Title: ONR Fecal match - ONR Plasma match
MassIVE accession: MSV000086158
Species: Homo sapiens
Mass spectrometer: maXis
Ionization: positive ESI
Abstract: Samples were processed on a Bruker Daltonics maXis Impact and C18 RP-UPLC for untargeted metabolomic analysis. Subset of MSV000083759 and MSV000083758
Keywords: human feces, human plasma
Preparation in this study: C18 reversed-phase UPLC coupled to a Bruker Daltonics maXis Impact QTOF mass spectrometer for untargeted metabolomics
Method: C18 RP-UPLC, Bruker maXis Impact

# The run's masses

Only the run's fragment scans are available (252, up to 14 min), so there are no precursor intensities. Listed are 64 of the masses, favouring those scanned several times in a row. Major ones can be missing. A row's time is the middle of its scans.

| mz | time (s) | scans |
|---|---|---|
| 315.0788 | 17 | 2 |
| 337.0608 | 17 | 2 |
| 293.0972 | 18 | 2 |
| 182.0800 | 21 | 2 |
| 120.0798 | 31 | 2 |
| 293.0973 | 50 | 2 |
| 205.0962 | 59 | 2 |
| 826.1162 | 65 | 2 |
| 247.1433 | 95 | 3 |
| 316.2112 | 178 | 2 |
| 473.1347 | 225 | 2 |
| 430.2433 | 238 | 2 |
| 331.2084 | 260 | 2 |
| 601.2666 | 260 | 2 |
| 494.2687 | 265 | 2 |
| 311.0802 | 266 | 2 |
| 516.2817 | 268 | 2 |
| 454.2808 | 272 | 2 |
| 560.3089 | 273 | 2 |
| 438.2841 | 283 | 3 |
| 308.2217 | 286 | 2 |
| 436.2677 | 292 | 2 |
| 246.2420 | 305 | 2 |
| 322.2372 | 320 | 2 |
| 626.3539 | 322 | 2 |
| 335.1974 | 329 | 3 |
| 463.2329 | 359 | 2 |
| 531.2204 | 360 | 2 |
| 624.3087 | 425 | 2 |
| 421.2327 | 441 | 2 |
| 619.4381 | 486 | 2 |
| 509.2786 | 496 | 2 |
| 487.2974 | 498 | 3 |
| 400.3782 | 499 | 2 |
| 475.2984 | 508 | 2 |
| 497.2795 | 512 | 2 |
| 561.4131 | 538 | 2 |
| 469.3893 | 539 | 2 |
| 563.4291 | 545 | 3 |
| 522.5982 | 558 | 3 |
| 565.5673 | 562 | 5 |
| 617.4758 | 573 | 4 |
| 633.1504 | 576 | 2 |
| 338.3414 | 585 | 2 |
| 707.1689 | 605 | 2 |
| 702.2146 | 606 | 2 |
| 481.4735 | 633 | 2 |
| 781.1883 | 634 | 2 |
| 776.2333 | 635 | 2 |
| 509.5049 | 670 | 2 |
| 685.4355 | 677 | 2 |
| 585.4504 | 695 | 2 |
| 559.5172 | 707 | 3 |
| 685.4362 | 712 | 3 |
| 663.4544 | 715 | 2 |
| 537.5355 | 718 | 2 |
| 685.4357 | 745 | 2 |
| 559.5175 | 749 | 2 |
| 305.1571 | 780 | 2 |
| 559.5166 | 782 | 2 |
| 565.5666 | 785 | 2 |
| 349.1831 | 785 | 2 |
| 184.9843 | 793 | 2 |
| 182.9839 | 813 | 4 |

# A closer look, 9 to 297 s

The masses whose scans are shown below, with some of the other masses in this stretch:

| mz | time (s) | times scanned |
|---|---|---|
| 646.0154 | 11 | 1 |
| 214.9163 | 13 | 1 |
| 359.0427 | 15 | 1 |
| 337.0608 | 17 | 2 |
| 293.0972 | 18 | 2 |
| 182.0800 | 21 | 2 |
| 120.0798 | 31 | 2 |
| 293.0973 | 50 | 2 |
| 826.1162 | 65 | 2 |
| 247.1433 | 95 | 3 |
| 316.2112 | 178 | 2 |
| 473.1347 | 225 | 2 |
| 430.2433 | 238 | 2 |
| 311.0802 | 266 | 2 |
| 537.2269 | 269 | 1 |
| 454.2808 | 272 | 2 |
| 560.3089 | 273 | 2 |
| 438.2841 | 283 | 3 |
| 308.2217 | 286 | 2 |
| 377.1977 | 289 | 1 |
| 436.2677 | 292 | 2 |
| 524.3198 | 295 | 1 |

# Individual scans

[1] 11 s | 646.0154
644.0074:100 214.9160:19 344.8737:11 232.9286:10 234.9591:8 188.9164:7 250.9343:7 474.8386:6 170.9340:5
Likely inorganic or metal-containing ion.

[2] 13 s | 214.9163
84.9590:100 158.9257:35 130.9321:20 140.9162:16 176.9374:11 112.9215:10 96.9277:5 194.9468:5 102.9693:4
Likely inorganic or metal-containing ion.

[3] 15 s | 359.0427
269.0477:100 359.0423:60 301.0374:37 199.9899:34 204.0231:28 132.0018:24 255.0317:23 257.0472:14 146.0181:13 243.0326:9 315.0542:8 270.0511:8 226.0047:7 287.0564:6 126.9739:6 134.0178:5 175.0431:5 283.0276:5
Candidate ion formulas, none certain: C15H11N4O5S+, score 0.10.

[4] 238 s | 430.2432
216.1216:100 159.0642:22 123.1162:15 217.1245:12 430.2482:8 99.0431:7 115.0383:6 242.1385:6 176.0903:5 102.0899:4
Likely COC(=O)CCC(=O)OCCN1C(C)(C)CC(OC(=O)CCC(=O)OC)CC1(C)C (C21H35NO8, [M+H]+). Likely class: Carboxylic acids and derivatives.
Chance of each structure for C21H35NO8 [M+H]+: COC(=O)CCC(=O)OCCN1C(C)(C)CC(OC(=O)CCC(=O)OC)CC1(C)C 0.78; not listed 0.22
Fragment ions: 216.1216: C10H18NO4+; 176.0903: C7H14NO4+; 159.0642: C7H11O4+; 123.1162: C9H15+; 115.0383: C5H7O3+; 102.0899: C5H12NO+; 99.0431: C5H7O2+

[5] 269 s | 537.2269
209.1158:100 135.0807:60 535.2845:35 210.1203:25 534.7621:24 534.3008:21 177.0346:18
Best ion formula, uncertain: C26H37N2O8S+. This scan alone may not settle the call.

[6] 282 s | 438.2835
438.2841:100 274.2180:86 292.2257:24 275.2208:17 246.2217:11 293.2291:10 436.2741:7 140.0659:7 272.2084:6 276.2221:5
Best ion formula, uncertain: C24H40NO6+. This scan alone may not settle the call.

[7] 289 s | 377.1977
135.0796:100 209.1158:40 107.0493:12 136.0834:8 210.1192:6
Likely Bisphenol A bis(2,3-dihydroxypropyl) ether, CC(C)(c1ccc(OCC(O)CO)cc1)c1ccc(OCC(O)CO)cc1 (C21H28O6, [M+H]+). Likely class: Benzene and substituted derivatives.
Chance of each structure for C21H28O6 [M+H]+: Bisphenol A bis(2,3-dihydroxypropyl) ether, CC(C)(c1ccc(OCC(O)CO)cc1)c1ccc(OCC(O)CO)cc1 0.85; not listed 0.15
Fragment ions: 209.1158: C12H17O3+; 135.0796: C9H11O+

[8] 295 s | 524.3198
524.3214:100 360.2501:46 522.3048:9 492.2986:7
C28H46NO8+; most likely C28H45NO8 as [M+H]+. No structure assigned. This scan alone may not settle the call.
Fragment ions: 524.3214: C28H46NO8+ precursor; 360.2501: C22H34NO3+

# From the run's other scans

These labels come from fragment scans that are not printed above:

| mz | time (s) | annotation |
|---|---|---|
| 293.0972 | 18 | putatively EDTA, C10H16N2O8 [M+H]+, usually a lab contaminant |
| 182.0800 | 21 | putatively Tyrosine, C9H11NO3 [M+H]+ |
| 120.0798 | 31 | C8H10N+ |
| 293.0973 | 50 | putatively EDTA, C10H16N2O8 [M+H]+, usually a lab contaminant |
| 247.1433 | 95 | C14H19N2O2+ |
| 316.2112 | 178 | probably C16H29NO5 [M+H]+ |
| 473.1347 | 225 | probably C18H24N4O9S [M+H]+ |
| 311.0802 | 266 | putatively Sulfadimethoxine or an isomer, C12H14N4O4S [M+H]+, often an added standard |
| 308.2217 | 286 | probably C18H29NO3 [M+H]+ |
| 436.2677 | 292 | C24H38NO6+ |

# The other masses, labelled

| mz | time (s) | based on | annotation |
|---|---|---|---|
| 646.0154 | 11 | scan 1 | probably an inorganic or metal-containing ion |
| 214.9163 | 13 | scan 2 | probably an inorganic or metal-containing ion |
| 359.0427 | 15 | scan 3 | no label |
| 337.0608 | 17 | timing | probably [M+2Na-H]+ of the molecule that gives 293.0972 (putatively EDTA), usually a lab contaminant |
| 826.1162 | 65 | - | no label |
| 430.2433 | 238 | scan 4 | likely COC(=O)CCC(=O)OCCN1C(C)(C)CC(OC(=O)CCC(=O)OC)CC1(C)C, C21H35NO8 [M+H]+, usually a lab contaminant |
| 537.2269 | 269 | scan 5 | tentatively C26H37N2O8S+ |
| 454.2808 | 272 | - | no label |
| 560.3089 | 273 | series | probably a PEG-type polymer or detergent, in a series with steps of C2H4O |
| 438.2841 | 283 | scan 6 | tentatively C24H40NO6+ |
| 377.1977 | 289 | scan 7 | likely Bisphenol A bis(2,3-dihydroxypropyl) ether, C21H28O6 [M+H]+, usually a lab contaminant |
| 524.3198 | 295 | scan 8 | probably C28H45NO8 [M+H]+ |

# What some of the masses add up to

- At 18 s, 2 masses probably come from one molecule, putatively EDTA (C10H16N2O8), usually a lab contaminant: 293.0972 [M+H]+ and 337.0608 [M+2Na-H]+.